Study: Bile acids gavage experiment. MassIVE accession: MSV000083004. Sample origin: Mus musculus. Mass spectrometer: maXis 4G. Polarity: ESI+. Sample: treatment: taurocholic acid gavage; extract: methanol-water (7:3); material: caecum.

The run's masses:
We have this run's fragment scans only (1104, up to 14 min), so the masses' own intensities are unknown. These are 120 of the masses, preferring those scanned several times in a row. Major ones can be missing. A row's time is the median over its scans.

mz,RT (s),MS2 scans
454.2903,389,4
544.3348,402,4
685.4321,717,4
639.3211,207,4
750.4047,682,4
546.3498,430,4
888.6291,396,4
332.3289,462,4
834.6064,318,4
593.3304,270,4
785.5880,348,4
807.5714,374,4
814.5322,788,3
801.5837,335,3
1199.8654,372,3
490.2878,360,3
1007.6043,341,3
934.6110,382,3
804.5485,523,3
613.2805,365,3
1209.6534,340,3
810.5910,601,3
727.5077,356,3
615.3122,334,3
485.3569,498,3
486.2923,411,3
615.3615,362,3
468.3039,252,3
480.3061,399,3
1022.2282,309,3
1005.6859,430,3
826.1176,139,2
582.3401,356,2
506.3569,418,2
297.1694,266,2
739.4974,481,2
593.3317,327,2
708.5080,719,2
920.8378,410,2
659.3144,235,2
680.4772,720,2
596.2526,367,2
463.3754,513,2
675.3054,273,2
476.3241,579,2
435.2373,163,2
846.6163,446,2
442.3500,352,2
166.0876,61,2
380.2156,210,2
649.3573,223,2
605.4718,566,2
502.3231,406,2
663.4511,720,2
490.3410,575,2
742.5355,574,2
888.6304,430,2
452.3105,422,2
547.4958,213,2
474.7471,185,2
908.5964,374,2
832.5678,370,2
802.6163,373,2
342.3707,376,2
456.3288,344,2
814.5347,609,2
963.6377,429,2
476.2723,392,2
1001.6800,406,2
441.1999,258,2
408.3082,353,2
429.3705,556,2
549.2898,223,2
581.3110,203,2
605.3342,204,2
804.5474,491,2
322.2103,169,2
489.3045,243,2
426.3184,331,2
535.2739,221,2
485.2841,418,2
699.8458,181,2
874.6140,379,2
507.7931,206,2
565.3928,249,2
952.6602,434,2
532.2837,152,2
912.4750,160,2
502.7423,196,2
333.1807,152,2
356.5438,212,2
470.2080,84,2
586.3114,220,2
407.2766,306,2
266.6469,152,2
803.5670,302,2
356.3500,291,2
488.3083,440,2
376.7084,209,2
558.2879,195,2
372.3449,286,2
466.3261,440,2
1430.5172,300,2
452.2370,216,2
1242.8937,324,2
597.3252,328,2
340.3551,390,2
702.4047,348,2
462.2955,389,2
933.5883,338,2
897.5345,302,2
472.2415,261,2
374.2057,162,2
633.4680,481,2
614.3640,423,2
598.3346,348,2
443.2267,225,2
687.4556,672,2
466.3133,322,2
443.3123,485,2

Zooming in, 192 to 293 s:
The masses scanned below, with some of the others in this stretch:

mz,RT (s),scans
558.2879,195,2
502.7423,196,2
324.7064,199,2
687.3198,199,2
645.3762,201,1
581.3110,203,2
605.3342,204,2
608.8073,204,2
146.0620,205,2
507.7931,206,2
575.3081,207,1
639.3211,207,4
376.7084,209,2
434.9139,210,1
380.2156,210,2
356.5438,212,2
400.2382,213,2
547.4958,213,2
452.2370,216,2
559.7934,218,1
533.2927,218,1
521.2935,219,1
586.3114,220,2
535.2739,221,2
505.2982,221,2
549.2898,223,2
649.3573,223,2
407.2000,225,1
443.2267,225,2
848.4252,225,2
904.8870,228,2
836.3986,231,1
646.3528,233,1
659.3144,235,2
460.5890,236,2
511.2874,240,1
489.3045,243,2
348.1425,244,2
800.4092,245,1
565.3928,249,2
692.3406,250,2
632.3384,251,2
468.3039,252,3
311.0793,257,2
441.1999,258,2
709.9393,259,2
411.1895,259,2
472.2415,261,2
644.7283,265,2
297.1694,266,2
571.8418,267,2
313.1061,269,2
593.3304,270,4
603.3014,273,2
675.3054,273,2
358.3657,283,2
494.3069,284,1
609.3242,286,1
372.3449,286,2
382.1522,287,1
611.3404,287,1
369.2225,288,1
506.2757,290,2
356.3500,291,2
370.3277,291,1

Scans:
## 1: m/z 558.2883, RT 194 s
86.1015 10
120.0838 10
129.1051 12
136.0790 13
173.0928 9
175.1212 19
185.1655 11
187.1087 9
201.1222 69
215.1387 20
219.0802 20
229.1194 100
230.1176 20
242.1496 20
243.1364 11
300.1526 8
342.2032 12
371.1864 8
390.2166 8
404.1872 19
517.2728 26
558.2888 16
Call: Ion formula probably C26H41N5NaO7+. The call may need more than this one scan. Confidence 0.61.
Peaks:
  175.1212 = C9H16N2Na+
  185.1655 = C10H21N2O+
  201.1222 = C7H18N2NaO3+
  215.1387 = C10H19N2O3+
  219.0802 = C16H11O+
  230.1176 = C14H16NO2+
  243.1364 = C14H20NaO2+
  558.2888 = precursor

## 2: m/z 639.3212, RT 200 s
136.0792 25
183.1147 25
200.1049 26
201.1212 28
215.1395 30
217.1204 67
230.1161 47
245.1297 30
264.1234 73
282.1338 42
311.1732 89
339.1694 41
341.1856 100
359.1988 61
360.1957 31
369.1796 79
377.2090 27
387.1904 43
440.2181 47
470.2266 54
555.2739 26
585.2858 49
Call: C30H47N4O11+; most likely C30H46N4O11 as [M+H]+. No structure assigned. Confidence 0.88.
Candidates for C30H46N4O11 [M+H]+, with the chance of each:
  0.15 CC(C)CC(NC(=O)C(Cc1ccccc1)NCC(=O)C(O)C(O)C(O)CO)C(=O)NC(C(=O)N1CCCC1C(=O)O)C(C)O (in silico)
  0.85 not listed
Peaks:
  215.1395 = C10H19N2O3+
  217.1204 = C12H15N3O+•
  245.1297 = C14H17N2O2+
  264.1234 = C14H18NO4+
  282.1338 = C14H20NO5+
  339.1694 = C20H23N2O3+
  341.1856 = C20H25N2O3+
  359.1988 = C20H27N2O4+
  360.1957 = C12H30N3O9+
  377.2090 = C20H29N2O5+
  470.2266 = C22H34N2O9+•
  585.2858 = C27H43N3O11+•

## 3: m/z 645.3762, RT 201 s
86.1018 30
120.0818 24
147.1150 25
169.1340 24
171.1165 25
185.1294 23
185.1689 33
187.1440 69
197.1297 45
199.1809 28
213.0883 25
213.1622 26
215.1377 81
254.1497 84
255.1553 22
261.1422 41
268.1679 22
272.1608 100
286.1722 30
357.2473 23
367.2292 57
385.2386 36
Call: C29H53N6O10+; most likely C29H52N6O10 as [M+H]+. No structure assigned. Confidence 0.94.
Peaks:
  120.0818 = C8H10N+
  169.1340 = C9H17N2O+
  171.1165 = C13H15+
  185.1294 = C9H17N2O2+
  187.1440 = C9H19N2O2+
  197.1297 = C10H17N2O2+
  199.1809 = C11H23N2O+
  254.1497 = C12H20N3O3+
  272.1608 = C12H22N3O4+
  286.1722 = C8H24N5O6+
  357.2473 = C12H33N6O6+
  367.2292 = C13H31N6O6+
  385.2386 = C13H33N6O7+

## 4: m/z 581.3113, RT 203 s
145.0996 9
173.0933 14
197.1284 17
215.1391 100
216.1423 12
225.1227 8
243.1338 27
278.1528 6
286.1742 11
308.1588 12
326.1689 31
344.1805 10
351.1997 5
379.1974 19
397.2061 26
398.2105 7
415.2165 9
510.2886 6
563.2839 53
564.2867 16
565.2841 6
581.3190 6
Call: Tentative formulas, best first: C32H45N4O4S+ 0.10. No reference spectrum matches.

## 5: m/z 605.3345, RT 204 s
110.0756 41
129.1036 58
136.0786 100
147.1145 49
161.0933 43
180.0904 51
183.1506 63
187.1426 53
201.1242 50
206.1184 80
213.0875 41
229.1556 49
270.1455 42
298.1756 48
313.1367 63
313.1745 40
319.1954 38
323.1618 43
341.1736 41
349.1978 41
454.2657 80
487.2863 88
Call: C27H49N4O11+; most likely C27H48N4O11 as [M+H]+. No structure assigned. A better scan would help confirm this. Confidence 0.80.
Peaks:
  129.1036 = C6H13N2O+
  161.0933 = C6H13N2O3+
  180.0904 = C9H12N2O2+•
  183.1506 = C10H19N2O+
  201.1242 = C9H17N2O3+
  206.1184 = C12H16NO2+
  213.0875 = C9H13N2O4+
  229.1556 = C11H21N2O3+
  270.1455 = C12H20N3O4+
  298.1756 = C14H24N3O4+
  313.1367 = C9H21N4O8+
  319.1954 = C22H25NO+•
  323.1618 = C16H23N2O5+
  341.1736 = C16H25N2O6+
  349.1978 = C15H29N2O7+
  454.2657 = C20H40NO10+
  487.2863 = C20H43N2O11+

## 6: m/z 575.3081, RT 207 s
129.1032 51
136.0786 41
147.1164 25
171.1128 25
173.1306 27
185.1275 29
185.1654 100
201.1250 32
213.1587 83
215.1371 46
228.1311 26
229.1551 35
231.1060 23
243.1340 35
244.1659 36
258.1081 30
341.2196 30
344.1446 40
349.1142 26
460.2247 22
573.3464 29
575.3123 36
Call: Fragments with one fitting formula: 129.1032 C6H13N2O+. Formula: undetermined. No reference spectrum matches.

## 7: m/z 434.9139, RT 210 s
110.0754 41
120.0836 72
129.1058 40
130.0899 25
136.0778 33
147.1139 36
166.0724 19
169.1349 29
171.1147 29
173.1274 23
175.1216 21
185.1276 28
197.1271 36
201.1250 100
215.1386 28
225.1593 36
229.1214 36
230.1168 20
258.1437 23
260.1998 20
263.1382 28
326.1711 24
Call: Fragments with one fitting formula: 169.1349 C9H17N2O+. Formula: undetermined. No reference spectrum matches.

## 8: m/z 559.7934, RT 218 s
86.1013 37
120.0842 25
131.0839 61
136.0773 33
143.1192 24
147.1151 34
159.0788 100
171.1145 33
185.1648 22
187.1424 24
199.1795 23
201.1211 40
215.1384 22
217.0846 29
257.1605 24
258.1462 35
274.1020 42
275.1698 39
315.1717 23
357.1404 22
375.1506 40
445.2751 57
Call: Fragments with one fitting formula: 143.1192 C7H15N2O+. Formula: undetermined. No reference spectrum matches.

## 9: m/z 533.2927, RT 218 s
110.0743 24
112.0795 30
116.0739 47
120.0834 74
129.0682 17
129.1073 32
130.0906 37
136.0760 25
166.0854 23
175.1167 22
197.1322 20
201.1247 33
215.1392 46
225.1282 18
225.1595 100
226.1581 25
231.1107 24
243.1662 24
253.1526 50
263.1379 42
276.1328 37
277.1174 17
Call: Composition C27H41N4O7+; not identified further. A better scan would help confirm this. Confidence 0.90.
Peaks:
  136.0760 = C8H10NO+
  197.1322 = C15H17+
  201.1247 = C9H17N2O3+
  215.1392 = C10H19N2O3+
  225.1282 = C16H17O+
  225.1595 = C12H21N2O2+
  226.1581 = C16H20N+
  263.1379 = C14H19N2O3+
  277.1174 = C14H17N2O4+

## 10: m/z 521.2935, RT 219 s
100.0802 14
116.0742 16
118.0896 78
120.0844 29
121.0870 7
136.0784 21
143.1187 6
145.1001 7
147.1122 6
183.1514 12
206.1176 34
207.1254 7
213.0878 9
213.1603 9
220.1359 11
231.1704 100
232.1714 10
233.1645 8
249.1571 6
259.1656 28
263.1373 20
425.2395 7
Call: C26H41N4O7+; most likely C26H40N4O7 as [M+H]+. No structure assigned.

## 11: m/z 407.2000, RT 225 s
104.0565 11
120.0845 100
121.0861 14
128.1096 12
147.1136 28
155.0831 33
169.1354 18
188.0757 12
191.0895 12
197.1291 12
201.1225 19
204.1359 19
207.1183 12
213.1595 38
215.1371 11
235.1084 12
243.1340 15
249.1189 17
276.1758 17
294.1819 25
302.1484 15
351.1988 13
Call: Formula: undetermined. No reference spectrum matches.

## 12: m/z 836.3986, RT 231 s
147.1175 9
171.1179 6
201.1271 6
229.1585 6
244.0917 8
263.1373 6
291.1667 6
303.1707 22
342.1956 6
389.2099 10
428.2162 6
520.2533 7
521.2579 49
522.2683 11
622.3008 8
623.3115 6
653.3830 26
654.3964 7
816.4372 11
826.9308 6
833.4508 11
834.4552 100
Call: Fragments with one fitting formula: 171.1179 C13H15+, 147.1175 C11H15+. Formula: undetermined. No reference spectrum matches.

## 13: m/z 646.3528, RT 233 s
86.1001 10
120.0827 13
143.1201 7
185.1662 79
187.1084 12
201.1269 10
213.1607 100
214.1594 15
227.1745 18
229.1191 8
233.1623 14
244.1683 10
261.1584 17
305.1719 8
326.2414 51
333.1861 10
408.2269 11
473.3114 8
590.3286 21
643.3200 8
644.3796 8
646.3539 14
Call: Formula: undetermined. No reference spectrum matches.

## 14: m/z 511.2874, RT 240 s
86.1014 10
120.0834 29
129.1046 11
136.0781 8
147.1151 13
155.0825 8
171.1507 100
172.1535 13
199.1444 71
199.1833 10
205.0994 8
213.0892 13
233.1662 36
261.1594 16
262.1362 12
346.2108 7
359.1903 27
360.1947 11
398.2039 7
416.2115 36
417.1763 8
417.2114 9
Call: C26H40N4NaO5+; most likely C26H40N4O5 as [M+Na]+. No structure assigned. Another ion of the same compound would help confirm this. Confidence 0.90.
Peaks:
  171.1507 = C9H19N2O+
  199.1444 = C10H19N2O2+
  213.0892 = C12H14NaO2+
  233.1662 = C14H21N2O+
  359.1903 = C24H25NO2+•
  398.2039 = C20H29N3NaO4+

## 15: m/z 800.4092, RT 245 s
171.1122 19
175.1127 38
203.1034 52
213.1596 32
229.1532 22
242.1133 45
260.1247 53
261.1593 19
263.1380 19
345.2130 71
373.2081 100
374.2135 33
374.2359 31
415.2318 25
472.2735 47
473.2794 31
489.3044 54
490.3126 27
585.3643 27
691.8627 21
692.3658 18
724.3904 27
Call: Ion formula probably C37H59N7NaO11+. Another ion of the same compound would help confirm this. Confidence 0.50.
Peaks:
  171.1122 = C8H15N2O2+
  175.1127 = C12H15O+
  213.1596 = C11H21N2O2+
  229.1532 = C9H22N2NaO3+

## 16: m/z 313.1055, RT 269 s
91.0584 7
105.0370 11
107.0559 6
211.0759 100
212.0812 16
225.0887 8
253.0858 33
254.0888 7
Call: Composition C18H17O5+; not identified further. Confidence 0.98.
Peaks:
  211.0759 = C14H11O2+
  253.0858 = C16H13O3+

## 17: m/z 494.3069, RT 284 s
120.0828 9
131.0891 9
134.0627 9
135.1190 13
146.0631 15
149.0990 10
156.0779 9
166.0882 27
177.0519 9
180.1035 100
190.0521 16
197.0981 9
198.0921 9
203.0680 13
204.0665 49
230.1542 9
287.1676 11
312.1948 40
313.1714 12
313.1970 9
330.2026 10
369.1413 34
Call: Ion formula probably C27H44NO7+. The call may need more than this one scan. Confidence 0.68.
Peaks:
  180.1035 = C10H14NO2+
  198.0921 = C13H12NO+
  204.0665 = C11H10NO3+
  230.1542 = C15H20NO+
  312.1948 = C17H28O5+•

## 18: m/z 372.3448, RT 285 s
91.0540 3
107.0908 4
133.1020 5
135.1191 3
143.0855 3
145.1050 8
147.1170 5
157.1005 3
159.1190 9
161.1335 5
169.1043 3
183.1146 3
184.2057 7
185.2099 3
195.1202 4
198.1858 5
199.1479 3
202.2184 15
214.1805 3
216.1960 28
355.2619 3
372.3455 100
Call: C22H46NO3+; most likely C22H46NO3 as [M]+. No structure assigned. Confidence 0.74.
Candidates for C22H46NO3 [M]+, with the chance of each:
  0.15 C[N+](C)(CCCCCCCCCCO)CCCCCCCCCC(=O)O (in silico)
  0.85 not listed
Peaks:
  91.0540 = C7H7+
  133.1020 = C10H13+
  147.1170 = C11H15+
  161.1335 = C12H17+
  184.2057 = C12H26N+
  198.1858 = C12H24NO+
  202.2184 = C12H28NO+
  214.1805 = C12H24NO2+
  216.1960 = C12H26NO2+
  372.3455 = precursor

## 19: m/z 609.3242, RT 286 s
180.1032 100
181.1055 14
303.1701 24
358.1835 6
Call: C33H45N4O7+; most likely C33H44N4O7 as [M+H]+. No structure assigned. Confidence 0.83. Class: Tetrapyrroles and derivatives.
Peaks:
  180.1032 = C10H14NO2+
  303.1701 = C17H23N2O3+

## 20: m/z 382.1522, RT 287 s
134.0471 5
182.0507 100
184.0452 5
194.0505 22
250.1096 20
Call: [M+H]+ of C16H23N5O4S, probably CSc1nc(NCC=C(C)C)c2ncn(C3OC(CO)C(O)C3O)c2n1. Confidence 0.75.
Candidates for C16H23N5O4S [M+H]+, with the chance of each:
  0.75 CSc1nc(NCC=C(C)C)c2ncn(C3OC(CO)C(O)C3O)c2n1
  0.25 not listed
Peaks:
  134.0471 = C5H4N5+
  182.0507 = C6H8N5S+
  194.0505 = C7H8N5S+

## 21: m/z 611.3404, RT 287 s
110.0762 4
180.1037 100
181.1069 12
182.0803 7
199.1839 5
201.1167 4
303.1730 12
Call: C33H47N4O7+; most likely C33H46N4O7 as [M+H]+. No structure assigned.

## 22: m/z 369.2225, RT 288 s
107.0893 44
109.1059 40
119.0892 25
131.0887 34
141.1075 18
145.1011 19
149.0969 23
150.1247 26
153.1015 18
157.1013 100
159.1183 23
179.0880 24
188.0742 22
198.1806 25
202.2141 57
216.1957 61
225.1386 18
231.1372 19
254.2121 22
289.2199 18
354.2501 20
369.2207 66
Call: Fragments with one fitting formula: 159.1183 C12H15+, 157.1013 C12H13+, 149.0969 C10H13O+, 145.1011 C11H13+. Formula: undetermined. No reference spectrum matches.

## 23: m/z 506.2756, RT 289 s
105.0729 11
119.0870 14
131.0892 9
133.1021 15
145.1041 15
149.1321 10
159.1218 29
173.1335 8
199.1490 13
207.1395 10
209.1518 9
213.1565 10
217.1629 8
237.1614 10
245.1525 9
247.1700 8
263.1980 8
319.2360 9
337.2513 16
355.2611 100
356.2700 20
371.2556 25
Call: Ion formula probably C24H44NO8S+.

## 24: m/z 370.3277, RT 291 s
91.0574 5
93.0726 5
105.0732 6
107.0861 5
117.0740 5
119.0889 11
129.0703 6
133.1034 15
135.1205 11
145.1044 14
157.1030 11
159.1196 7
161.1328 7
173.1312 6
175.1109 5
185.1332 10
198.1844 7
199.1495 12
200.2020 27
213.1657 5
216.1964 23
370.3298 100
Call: Ion formula probably C22H44NO3+. A better scan would help confirm this.

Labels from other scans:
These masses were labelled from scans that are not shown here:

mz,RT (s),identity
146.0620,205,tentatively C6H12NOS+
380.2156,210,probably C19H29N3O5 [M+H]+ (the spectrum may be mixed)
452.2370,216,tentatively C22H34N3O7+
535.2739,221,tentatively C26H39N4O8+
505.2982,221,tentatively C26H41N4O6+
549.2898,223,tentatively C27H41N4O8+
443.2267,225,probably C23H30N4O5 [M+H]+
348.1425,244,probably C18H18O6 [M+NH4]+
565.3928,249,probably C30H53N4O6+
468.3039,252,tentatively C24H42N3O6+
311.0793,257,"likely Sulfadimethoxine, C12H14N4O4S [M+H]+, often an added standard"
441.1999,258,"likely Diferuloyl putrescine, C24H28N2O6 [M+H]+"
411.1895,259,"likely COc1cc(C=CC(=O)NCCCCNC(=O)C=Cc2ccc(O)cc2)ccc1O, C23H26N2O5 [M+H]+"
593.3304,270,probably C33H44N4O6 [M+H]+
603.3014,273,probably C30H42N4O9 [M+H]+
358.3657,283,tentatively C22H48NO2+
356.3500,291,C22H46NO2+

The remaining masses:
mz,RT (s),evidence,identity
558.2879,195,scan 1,tentatively C26H41N5NaO7+
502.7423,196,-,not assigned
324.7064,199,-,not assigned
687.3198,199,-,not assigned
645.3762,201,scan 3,probably C29H52N6O10 [M+H]+
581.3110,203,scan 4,not assigned
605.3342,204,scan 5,probably C27H48N4O11 [M+H]+
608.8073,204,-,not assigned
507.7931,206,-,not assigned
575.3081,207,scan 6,not assigned
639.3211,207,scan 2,probably C30H46N4O11 [M+H]+
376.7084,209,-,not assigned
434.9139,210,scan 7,not assigned
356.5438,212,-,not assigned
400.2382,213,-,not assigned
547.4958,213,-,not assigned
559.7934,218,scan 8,not assigned
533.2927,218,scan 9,probably C27H41N4O7+
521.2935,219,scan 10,probably C26H40N4O7 [M+H]+
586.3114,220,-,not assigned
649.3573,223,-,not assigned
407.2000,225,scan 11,not assigned
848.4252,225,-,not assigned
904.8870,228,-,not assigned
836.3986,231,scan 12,not assigned
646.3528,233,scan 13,not assigned
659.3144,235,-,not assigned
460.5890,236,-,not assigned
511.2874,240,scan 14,probably C26H40N4O5 [M+Na]+
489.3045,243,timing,probably [M+H]+ of the molecule that gives 511.2874 (C26H40N4O5)
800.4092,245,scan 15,tentatively C37H59N7NaO11+
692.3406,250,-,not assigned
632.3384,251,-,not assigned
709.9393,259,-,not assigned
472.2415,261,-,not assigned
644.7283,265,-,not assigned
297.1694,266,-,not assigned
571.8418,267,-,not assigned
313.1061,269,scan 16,C18H17O5+
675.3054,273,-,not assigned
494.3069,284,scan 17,tentatively C27H44NO7+
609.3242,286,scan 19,probably C33H44N4O7 [M+H]+
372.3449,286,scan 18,probably C22H46NO3 [M]+
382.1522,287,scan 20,"likely CSc1nc(NCC=C(C)C)c2ncn(C3OC(CO)C(O)C3O)c2n1, C16H23N5O4S [M+H]+"
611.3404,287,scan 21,probably C33H46N4O7 [M+H]+
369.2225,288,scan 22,not assigned
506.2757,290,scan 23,tentatively C24H44NO8S+
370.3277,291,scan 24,tentatively C22H44NO3+

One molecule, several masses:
- At 240 s, 2 masses probably come from one molecule, C26H40N4O5: 511.2874 [M+Na]+ and 489.3045 [M+H]+.